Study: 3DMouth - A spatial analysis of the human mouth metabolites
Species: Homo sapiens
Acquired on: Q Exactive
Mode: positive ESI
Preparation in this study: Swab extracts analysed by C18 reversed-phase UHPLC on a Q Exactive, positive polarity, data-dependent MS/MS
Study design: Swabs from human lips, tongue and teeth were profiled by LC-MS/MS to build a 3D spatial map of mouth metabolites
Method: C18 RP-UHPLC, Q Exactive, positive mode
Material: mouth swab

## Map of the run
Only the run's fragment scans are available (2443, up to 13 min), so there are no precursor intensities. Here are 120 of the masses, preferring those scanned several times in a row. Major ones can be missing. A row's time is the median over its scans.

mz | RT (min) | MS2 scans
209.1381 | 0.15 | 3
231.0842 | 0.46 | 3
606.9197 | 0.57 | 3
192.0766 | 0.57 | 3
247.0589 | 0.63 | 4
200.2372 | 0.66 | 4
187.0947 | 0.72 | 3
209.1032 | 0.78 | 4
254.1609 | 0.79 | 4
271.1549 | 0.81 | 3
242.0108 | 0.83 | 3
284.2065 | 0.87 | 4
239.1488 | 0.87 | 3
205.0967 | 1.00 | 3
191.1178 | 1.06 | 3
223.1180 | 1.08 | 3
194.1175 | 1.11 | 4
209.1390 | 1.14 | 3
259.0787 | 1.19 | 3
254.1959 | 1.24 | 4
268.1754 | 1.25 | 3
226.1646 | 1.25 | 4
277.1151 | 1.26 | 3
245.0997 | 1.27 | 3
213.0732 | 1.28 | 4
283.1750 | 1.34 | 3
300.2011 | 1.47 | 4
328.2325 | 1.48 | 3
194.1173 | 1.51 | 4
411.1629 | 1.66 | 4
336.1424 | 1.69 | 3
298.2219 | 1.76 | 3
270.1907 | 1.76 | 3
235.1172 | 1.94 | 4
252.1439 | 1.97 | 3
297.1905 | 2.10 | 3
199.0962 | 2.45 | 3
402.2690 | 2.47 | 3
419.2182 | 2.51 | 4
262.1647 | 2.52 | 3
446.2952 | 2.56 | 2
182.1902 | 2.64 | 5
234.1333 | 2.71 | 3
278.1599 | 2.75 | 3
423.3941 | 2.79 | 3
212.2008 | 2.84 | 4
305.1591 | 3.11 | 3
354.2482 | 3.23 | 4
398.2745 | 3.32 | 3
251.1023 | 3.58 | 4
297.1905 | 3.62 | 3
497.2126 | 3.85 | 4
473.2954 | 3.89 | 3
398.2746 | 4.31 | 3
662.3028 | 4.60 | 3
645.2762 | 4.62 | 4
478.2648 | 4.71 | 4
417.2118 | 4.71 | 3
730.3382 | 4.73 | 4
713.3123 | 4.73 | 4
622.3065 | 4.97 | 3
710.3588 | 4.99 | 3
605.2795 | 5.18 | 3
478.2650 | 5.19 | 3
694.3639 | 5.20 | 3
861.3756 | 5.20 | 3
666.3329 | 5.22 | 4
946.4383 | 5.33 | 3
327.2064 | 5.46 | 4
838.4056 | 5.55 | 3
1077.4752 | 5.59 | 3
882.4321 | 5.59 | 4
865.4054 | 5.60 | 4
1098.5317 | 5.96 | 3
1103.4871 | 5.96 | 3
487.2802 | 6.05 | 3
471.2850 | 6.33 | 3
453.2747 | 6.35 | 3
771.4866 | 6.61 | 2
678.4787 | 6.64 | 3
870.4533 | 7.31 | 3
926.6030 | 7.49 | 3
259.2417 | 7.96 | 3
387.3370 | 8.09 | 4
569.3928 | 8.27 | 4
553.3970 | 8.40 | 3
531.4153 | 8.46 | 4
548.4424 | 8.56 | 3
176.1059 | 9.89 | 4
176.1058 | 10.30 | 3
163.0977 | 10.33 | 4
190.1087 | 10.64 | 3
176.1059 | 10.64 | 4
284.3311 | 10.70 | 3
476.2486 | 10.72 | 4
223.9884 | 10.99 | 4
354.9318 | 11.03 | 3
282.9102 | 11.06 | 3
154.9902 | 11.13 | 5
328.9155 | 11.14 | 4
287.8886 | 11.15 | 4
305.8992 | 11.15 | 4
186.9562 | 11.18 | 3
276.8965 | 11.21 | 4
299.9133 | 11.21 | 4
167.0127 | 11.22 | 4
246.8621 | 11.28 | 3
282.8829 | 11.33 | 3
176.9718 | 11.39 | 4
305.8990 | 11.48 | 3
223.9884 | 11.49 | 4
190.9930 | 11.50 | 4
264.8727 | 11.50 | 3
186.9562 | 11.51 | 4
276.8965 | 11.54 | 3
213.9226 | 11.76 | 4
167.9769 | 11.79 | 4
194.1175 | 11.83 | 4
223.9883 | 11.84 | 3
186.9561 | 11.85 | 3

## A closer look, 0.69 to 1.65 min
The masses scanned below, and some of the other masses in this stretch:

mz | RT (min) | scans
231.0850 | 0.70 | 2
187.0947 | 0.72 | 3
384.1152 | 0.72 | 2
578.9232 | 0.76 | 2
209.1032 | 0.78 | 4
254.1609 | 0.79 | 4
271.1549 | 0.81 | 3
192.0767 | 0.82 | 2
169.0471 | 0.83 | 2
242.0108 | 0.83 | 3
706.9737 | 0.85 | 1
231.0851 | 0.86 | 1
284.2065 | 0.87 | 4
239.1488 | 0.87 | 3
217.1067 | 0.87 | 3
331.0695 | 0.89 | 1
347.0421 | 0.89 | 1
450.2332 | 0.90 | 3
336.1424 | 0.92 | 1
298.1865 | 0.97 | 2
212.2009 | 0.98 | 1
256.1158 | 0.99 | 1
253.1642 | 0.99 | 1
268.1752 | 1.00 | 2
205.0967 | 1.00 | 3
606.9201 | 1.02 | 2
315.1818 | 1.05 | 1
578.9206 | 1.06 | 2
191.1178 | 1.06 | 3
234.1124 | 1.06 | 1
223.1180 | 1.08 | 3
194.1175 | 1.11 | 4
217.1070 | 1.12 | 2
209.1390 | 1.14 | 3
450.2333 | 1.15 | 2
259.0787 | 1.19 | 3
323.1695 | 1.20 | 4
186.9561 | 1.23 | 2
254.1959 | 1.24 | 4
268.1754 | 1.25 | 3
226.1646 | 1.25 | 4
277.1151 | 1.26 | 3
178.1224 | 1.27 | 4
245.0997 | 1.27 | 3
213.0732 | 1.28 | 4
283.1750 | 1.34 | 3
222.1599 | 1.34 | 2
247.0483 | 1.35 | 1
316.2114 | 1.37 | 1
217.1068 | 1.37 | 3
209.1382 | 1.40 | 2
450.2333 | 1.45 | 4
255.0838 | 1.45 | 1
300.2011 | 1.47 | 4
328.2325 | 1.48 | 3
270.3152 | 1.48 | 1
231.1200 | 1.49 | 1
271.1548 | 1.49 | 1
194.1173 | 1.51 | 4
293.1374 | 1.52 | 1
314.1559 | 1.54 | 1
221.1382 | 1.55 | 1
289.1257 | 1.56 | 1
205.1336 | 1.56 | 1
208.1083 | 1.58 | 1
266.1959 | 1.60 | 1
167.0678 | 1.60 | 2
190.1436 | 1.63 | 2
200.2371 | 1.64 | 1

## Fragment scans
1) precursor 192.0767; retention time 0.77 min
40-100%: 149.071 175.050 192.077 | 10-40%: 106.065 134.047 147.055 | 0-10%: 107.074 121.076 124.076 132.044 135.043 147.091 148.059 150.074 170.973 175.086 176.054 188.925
Composition C9H10N3O2+; not identified further.
Annotated peaks: 192.077 C9H10N3O2+ precursor; 175.050 C9H7N2O2+ (loss of NH3); 149.071 C8H9N2O+ (loss of HNCO); 147.055 C8H7N2O+ (loss of CH3NO); 135.043 C8H7O2+ (loss of CH3N3); 134.047 C7H6N2O+•; 121.076 C7H9N2+ (loss of C2HNO2); 106.065 C7H8N+ (loss of C2H2N2O2)

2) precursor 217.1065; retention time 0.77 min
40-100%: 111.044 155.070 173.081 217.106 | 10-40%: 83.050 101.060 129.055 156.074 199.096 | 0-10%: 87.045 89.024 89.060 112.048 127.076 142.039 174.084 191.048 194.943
Composition C10H17O5+; not identified further.
Annotated peaks: 217.106 C10H17O5+ precursor; 199.096 C10H15O4+ (loss of H2O); 173.081 C8H13O4+ (loss of C2H4O); 129.055 C6H9O3+ (loss of C4H8O2); 127.076 C7H11O2+ (loss of C3H6O3); 111.044 C6H7O2+; 101.060 C5H9O2+; 89.060 C4H9O2+; 83.050 C5H7O+

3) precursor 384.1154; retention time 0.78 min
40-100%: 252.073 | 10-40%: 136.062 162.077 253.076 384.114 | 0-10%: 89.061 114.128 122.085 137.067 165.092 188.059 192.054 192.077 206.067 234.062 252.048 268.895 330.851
[M+H]+, C14H17N5O8, O=C(O)CC(Nc1ncnc2c1ncn2C1OC(CO)C(O)C1O)C(=O)O, S-N6-succinyladenosine [level 2].
Annotated peaks: 384.114 C14H18N5O8+ precursor; 136.062 C5H6N5+ protonated adenine

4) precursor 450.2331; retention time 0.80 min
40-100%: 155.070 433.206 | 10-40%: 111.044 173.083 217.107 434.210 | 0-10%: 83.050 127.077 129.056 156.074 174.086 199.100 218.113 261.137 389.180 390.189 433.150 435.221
Composition C20H36NO10+; not identified further. Likely class: Carboxylic acids and derivatives.
Annotated peaks: 433.206 C20H33O10+ (loss of NH3); 389.180 C18H29O9+ (loss of C2H7NO); 217.107 C10H17O5+; 173.083 C11H11NO+•; 111.044 C6H7O2+; 83.050 C5H7O+

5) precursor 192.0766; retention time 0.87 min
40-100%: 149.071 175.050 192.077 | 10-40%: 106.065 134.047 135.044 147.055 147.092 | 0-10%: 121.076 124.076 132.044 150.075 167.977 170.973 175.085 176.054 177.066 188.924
Composition C9H10N3O2+; not identified further.
Annotated peaks: 192.077 C9H10N3O2+ precursor; 175.050 C9H7N2O2+ (loss of NH3); 149.071 C8H9N2O+ (loss of HNCO); 147.055 C8H7N2O+ (loss of CH3NO); 135.044 C8H7O2+ (loss of CH3N3); 134.047 C7H6N2O+•; 132.044 C8H6NO+ (loss of CH4N2O); 124.076 C7H10NO+ (loss of C2N2O); 121.076 C7H9N2+ (loss of C2HNO2); 106.065 C7H8N+ (loss of C2H2N2O2)

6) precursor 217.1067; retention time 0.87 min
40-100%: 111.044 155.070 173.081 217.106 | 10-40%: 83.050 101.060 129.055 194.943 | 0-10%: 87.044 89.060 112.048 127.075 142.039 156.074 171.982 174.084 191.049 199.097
Composition C10H17O5+; not identified further.
Annotated peaks: 217.106 C10H17O5+ precursor; 199.097 C10H15O4+ (loss of H2O); 173.081 C8H13O4+ (loss of C2H4O); 129.055 C6H9O3+ (loss of C4H8O2); 127.075 C7H11O2+ (loss of C3H6O3); 111.044 C6H7O2+; 101.060 C5H9O2+; 89.060 C4H9O2+; 83.050 C5H7O+

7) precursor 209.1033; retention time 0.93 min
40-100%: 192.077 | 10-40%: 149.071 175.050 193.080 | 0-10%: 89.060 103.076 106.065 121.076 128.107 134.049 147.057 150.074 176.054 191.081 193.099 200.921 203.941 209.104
Composition C9H13N4O2+; not identified further.
Annotated peaks: 209.104 C9H13N4O2+ precursor; 192.077 C9H10N3O2+ (loss of NH3); 149.071 C8H9N2O+ (loss of CH4N2O)
Possible structures (probability): [3-(carbamoylamino)-4-methylphenyl]urea, Cc1ccc(NC(N)=O)cc1NC(N)=O as [M+H]+ 19%; [3-(carbamoylamino)-2-methylphenyl]urea, Cc1c(NC(N)=O)cccc1NC(N)=O as [M+H]+ 6%; (3-isocyanato-4-methylphenyl)urea, Cc1ccc(NC(N)=O)cc1N=C=O as [M+NH4]+ 5%; not listed 70%

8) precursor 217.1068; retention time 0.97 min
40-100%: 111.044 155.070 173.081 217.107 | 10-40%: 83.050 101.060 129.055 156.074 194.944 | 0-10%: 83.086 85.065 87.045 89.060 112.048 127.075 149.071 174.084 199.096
Composition C10H17O5+; not identified further.
Annotated peaks: 217.107 C10H17O5+ precursor; 199.096 C10H15O4+ (loss of H2O); 173.081 C8H13O4+ (loss of C2H4O); 129.055 C6H9O3+ (loss of C4H8O2); 127.075 C7H11O2+ (loss of C3H6O3); 111.044 C6H7O2+; 101.060 C5H9O2+; 89.060 C4H9O2+; 83.050 C5H7O+

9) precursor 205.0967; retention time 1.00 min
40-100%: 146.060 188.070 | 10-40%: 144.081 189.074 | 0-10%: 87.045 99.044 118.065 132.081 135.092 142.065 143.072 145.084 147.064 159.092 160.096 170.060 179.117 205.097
Tryptophan, C11H12N2O2, [M+H]+, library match (level 2). SMILES NC(Cc1c[nH]c2ccccc12)C(=O)O Alternative with the same formula: O=C(O)CNCc1c[nH]c2ccccc12.
Annotated peaks: 205.097 C11H13N2O2+ precursor; 188.070 C11H10NO2+ (loss of NH3); 170.060 C11H8NO+ (loss of H2O + NH3); 159.092 C10H11N2+ (loss of CH2O2); 146.060 C9H8NO+ (loss of C2H5NO); 144.081 C10H10N+ (loss of CH3NO2); 142.065 C10H8N+ (loss of CH5NO2); 132.081 C9H10N+ (loss of C2H3NO2); 118.065 C8H8N+ (loss of C3H5NO2)

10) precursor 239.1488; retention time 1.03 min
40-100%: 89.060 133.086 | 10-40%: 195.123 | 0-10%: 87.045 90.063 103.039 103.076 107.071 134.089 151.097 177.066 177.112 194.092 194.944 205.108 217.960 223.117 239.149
Composition C10H23O6+; not identified further. Likely class: Organooxygen compounds. Possibly formed in the source.
Annotated peaks: 239.149 C10H23O6+ precursor; 205.108 C9H17O5+; 195.123 C8H19O5+ (loss of C2H4O); 177.112 C8H17O4+ (loss of C2H6O2); 107.071 C4H11O3+; 89.060 C4H9O2+

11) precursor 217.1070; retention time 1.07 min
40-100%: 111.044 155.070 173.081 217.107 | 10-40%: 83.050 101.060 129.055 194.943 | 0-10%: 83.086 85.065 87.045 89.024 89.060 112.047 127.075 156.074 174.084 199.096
Composition C10H17O5+; not identified further.
Annotated peaks: 217.107 C10H17O5+ precursor; 199.096 C10H15O4+ (loss of H2O); 173.081 C8H13O4+ (loss of C2H4O); 129.055 C6H9O3+ (loss of C4H8O2); 127.075 C7H11O2+ (loss of C3H6O3); 111.044 C6H7O2+; 101.060 C5H9O2+; 89.060 C4H9O2+; 83.050 C5H7O+

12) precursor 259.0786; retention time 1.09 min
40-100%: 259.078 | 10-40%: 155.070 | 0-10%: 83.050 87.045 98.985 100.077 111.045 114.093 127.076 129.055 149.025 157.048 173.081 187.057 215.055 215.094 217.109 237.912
Composition C9H16NaO7+; not identified further. Another ion of the same compound would help confirm this.
Annotated peaks: 259.078 C9H16NaO7+ precursor; 187.057 C6H12NaO5+ (loss of C3H4O2); 173.081 C8H13O4+ (loss of CH3NaO3); 157.048 C5H10NaO4+; 127.076 C7H11O2+

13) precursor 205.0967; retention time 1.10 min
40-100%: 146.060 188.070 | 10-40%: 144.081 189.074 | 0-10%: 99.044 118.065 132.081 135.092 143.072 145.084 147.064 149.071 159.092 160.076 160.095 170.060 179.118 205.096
[M+H]+, C11H12N2O2, NC(Cc1c[nH]c2ccccc12)C(=O)O, Tryptophan [level 2] The spectrum does not separate it from O=C(O)CNCc1c[nH]c2ccccc12. (Organoheterocyclic compounds > Indoles and derivatives).
Annotated peaks: 205.096 C11H13N2O2+ precursor; 188.070 C11H10NO2+ (loss of NH3); 170.060 C11H8NO+ (loss of H2O + NH3); 160.076 C10H10NO+ (loss of CH3NO); 159.092 C10H11N2+ (loss of CH2O2); 146.060 C9H8NO+ (loss of C2H5NO); 144.081 C10H10N+ (loss of CH3NO2); 132.081 C9H10N+ (loss of C2H3NO2); 118.065 C8H8N+ (loss of C3H5NO2)

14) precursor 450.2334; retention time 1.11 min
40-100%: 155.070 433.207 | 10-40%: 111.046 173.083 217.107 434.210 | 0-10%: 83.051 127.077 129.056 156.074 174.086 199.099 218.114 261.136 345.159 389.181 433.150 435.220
Composition C20H36NO10+; not identified further. Likely class: Carboxylic acids and derivatives.
Annotated peaks: 433.207 C20H33O10+ (loss of NH3); 389.181 C18H29O9+ (loss of C2H7NO); 217.107 C10H17O5+; 173.083 C11H11NO+•

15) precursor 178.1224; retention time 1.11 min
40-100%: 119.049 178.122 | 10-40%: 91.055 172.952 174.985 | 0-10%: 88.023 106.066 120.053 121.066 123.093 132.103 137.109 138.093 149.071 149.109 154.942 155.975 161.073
Composition C11H16NO+; not identified further.
Annotated peaks: 178.122 C11H16NO+ precursor; 119.049 C8H7O+ (loss of C3H9N); 91.055 C7H7+ (loss of C4H9NO)

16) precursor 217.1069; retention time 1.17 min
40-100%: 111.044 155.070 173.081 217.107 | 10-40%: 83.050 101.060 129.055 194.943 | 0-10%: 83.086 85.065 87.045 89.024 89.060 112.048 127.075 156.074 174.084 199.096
Composition C10H17O5+; not identified further.
Annotated peaks: 217.107 C10H17O5+ precursor; 199.096 C10H15O4+ (loss of H2O); 173.081 C8H13O4+ (loss of C2H4O); 129.055 C6H9O3+ (loss of C4H8O2); 127.075 C7H11O2+ (loss of C3H6O3); 111.044 C6H7O2+; 101.060 C5H9O2+; 89.060 C4H9O2+; 83.050 C5H7O+

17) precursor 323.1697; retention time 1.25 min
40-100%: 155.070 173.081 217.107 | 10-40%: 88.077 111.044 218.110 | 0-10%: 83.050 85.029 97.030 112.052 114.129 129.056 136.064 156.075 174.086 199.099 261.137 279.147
Composition C14H27O8+; not identified further. Likely class: Fatty Acyls.
Annotated peaks: 217.107 C10H17O5+; 173.081 C8H13O4+; 129.056 C6H9O3+; 111.044 C6H7O2+

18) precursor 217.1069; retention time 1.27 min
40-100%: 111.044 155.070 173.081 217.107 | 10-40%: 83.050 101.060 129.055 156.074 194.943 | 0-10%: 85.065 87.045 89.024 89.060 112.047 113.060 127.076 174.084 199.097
Composition C10H17O5+; not identified further.
Annotated peaks: 217.107 C10H17O5+ precursor; 199.097 C10H15O4+ (loss of H2O); 173.081 C8H13O4+ (loss of C2H4O); 129.055 C6H9O3+ (loss of C4H8O2); 127.076 C7H11O2+ (loss of C3H6O3); 111.044 C6H7O2+; 101.060 C5H9O2+; 89.060 C4H9O2+; 83.050 C5H7O+

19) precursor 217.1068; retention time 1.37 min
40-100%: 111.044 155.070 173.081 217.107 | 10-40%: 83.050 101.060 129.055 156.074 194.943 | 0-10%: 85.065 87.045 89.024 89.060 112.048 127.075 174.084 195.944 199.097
Composition C10H17O5+; not identified further.
Annotated peaks: 217.107 C10H17O5+ precursor; 199.097 C10H15O4+ (loss of H2O); 173.081 C8H13O4+ (loss of C2H4O); 129.055 C6H9O3+ (loss of C4H8O2); 127.075 C7H11O2+ (loss of C3H6O3); 111.044 C6H7O2+; 101.060 C5H9O2+; 89.060 C4H9O2+; 83.050 C5H7O+

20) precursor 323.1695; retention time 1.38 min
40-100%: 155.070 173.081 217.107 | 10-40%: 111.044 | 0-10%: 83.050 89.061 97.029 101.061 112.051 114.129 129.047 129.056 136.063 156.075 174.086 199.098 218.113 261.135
Composition C14H27O8+; not identified further.
Annotated peaks: 217.107 C10H17O5+; 173.081 C8H13O4+; 111.044 C6H7O2+

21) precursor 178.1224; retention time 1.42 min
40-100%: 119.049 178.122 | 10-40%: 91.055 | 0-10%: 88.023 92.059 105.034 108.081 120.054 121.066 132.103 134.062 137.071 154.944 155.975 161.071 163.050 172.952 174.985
Composition C11H16NO+; not identified further.
Annotated peaks: 178.122 C11H16NO+ precursor; 119.049 C8H7O+ (loss of C3H9N); 108.081 C7H10N+ (loss of C4H6O); 105.034 C7H5O+ (loss of C4H11N); 91.055 C7H7+ (loss of C4H9NO)

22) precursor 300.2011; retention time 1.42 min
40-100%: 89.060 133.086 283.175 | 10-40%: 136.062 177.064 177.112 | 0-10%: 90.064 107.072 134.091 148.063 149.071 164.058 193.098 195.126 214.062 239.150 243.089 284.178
Composition C12H30NO7+; not identified further.
Annotated peaks: 283.175 C12H27O7+ (loss of NH3); 89.060 C4H9O2+

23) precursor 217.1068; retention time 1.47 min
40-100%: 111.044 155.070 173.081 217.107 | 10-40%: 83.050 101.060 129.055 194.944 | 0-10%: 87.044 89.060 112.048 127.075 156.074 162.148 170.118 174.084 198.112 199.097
Composition C10H17O5+; not identified further.
Annotated peaks: 217.107 C10H17O5+ precursor; 199.097 C10H15O4+ (loss of H2O); 173.081 C8H13O4+ (loss of C2H4O); 129.055 C6H9O3+ (loss of C4H8O2); 127.075 C7H11O2+ (loss of C3H6O3); 111.044 C6H7O2+; 101.060 C5H9O2+; 89.060 C4H9O2+; 83.050 C5H7O+

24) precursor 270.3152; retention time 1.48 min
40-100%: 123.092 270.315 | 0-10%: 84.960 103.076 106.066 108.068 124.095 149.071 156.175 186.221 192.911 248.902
Ion formula probably C18H40N+. This scan alone may not settle the call. Some main peaks are unassigned, so the spectrum may be mixed.

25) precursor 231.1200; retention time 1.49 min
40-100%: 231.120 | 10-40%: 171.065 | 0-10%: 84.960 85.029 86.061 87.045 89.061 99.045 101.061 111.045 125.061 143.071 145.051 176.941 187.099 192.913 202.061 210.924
Composition C9H20NaO5+; not identified further. Another ion of the same compound would help confirm this.

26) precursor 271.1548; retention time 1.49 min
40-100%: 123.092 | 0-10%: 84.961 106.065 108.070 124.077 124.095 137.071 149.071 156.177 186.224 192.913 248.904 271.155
Ion formula probably C15H19N4O+.
Annotated peaks: 271.155 C15H19N4O+ precursor; 149.071 C8H9N2O+; 137.071 C7H9N2O+; 123.092 C7H11N2+; 106.065 C7H8N+
Possible structures for C15H18N4O [M+H]+ (probability): 1,3-bis(5-amino-2-methylphenyl)urea, Cc1ccc(N)cc1NC(=O)Nc1cc(N)ccc1C 23%; 1,3-bis(3-amino-4-methylphenyl)urea, Cc1ccc(NC(=O)Nc2ccc(C)c(N)c2)cc1N 7%; not listed 70%

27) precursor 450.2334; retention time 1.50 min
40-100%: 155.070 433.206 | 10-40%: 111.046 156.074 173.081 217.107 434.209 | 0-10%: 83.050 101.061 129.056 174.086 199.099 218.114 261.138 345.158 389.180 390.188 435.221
Likely 1,4,7,14,17,20-hexaoxacyclohexacosane-8,13,21,26-tetrone, O=C1CCCCC(=O)OCCOCCOC(=O)CCCCC(=O)OCCOCCO1 (C20H32O10, [M+NH4]+). Likely class: Carboxylic acids and derivatives.
Annotated peaks: 433.206 C20H33O10+ (loss of NH3); 389.180 C18H29O9+ (loss of C2H7NO); 217.107 C10H17O5+; 173.081 C8H13O4+
Possible structures for C20H32O10 [M+NH4]+ (probability): 1,4,7,14,17,20-hexaoxacyclohexacosane-8,13,21,26-tetrone, O=C1CCCCC(=O)OCCOCCOC(=O)CCCCC(=O)OCCOCCO1 74%; not listed 26%

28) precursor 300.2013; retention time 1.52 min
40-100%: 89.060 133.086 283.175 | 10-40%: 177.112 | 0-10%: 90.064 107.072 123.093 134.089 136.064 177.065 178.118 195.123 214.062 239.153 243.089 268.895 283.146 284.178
Best structure, with high confidence: Hexaethylene glycol, OCCOCCOCCOCCOCCOCCO (C12H26O7, [M+NH4]+). Likely class: Organooxygen compounds.
Annotated peaks: 283.175 C12H27O7+ (loss of NH3); 89.060 C4H9O2+ from *CCOCCO
Possible structures for C12H26O7 [M+NH4]+ (probability): Hexaethylene glycol, OCCOCCOCCOCCOCCOCCO 92%; not listed 8%

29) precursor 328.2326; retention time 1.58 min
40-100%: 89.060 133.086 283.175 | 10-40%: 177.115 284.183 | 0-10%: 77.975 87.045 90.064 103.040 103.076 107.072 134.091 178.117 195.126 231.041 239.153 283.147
Ion formula probably C14H34NO7+.
Annotated peaks: 283.175 C12H27O7+ (loss of C2H7N); 177.115 C11H15NO+•; 89.060 C4H9O2+; 87.045 C4H7O2+

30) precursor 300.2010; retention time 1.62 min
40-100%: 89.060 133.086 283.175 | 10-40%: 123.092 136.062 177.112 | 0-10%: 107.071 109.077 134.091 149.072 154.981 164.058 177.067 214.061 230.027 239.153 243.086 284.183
Likely Hexaethylene glycol, OCCOCCOCCOCCOCCOCCO (C12H26O7, [M+NH4]+). This scan alone may not settle the call.
Annotated peaks: 283.175 C12H27O7+ (loss of NH3); 89.060 C4H9O2+ from *CCOCCO
Possible structures for C12H26O7 [M+NH4]+ (probability): Hexaethylene glycol, OCCOCCOCCOCCOCCOCCO 74%; not listed 26%

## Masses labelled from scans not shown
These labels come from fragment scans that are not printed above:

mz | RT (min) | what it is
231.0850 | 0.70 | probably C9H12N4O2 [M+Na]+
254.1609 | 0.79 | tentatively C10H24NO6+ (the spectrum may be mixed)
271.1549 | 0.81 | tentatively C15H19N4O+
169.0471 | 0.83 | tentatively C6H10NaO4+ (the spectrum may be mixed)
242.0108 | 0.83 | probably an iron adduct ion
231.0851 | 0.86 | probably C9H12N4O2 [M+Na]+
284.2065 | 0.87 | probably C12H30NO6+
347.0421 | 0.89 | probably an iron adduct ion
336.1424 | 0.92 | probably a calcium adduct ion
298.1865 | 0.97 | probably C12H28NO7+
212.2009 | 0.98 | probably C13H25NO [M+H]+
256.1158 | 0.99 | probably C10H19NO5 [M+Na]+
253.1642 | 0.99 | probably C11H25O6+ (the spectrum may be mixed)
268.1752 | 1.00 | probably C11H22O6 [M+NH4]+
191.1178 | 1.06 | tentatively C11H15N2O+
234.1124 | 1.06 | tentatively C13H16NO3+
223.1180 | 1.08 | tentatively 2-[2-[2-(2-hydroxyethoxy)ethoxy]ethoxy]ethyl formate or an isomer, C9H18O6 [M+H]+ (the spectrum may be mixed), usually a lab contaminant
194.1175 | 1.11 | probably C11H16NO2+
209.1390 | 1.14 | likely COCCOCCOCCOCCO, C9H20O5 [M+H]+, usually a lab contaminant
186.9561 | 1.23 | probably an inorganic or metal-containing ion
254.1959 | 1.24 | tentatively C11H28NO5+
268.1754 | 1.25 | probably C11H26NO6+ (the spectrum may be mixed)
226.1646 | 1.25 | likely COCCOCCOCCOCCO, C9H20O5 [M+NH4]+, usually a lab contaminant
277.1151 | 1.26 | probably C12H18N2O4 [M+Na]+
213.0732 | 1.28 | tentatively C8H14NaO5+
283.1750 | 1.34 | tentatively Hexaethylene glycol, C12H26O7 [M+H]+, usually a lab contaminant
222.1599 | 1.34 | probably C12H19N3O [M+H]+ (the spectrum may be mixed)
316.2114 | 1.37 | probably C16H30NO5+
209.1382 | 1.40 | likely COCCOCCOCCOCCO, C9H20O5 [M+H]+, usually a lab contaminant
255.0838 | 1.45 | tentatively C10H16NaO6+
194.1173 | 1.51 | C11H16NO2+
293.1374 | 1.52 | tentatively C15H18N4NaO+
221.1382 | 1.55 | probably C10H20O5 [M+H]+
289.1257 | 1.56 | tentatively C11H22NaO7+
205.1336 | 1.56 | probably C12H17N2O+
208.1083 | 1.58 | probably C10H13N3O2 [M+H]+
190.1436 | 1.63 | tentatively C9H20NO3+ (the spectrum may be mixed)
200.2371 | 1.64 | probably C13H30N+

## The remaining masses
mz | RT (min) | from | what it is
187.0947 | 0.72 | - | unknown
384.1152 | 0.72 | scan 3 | putatively S-N6-succinyladenosine, C14H17N5O8 [M+H]+
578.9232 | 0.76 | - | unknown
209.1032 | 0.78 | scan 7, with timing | probably [M+H]+ of the molecule that gives 231.0850 (C9H12N4O2)
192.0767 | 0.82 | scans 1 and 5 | C9H10N3O2+
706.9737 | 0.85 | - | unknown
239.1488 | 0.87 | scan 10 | C10H23O6+
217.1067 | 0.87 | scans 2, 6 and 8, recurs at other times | C10H17O5+ (perhaps background, or a peak's tail)
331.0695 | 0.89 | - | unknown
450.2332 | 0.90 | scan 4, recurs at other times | C20H36NO10+ (perhaps background, or a peak's tail)
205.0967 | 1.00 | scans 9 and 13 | putatively Tryptophan or an isomer, C11H12N2O2 [M+H]+
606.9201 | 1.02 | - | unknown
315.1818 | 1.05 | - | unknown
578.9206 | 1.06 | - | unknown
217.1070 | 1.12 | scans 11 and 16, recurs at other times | C10H17O5+ (perhaps background, or a peak's tail)
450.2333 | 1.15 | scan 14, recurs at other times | C20H36NO10+ (perhaps background, or a peak's tail)
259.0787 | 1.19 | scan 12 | probably C9H16NaO7+
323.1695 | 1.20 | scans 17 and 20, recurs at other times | C14H27O8+ (perhaps background, or a peak's tail)
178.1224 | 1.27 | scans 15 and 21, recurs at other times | C11H16NO+ (perhaps background, or a peak's tail)
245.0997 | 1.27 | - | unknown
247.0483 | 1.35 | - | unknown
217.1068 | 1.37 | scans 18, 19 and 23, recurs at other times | C10H17O5+ (perhaps background, or a peak's tail)
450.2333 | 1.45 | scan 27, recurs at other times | likely 1,4,7,14,17,20-hexaoxacyclohexacosane-8,13,21,26-tetrone, C20H32O10 [M+NH4]+, usually a lab contaminant (perhaps background, or a peak's tail)
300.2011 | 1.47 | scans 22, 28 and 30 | Hexaethylene glycol, C12H26O7 [M+NH4]+, usually a lab contaminant
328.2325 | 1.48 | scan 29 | tentatively C14H34NO7+
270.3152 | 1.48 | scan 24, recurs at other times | tentatively C18H40N+ (the spectrum may be mixed) (perhaps background, or a peak's tail)
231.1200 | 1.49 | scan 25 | probably C9H20NaO5+
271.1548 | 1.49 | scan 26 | tentatively C15H19N4O+
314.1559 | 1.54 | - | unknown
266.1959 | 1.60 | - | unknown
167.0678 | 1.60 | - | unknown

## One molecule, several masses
- At 0.70 min, 2 masses probably come from one molecule, C9H12N4O2: 231.0850 [M+Na]+ and 209.1032 [M+H]+.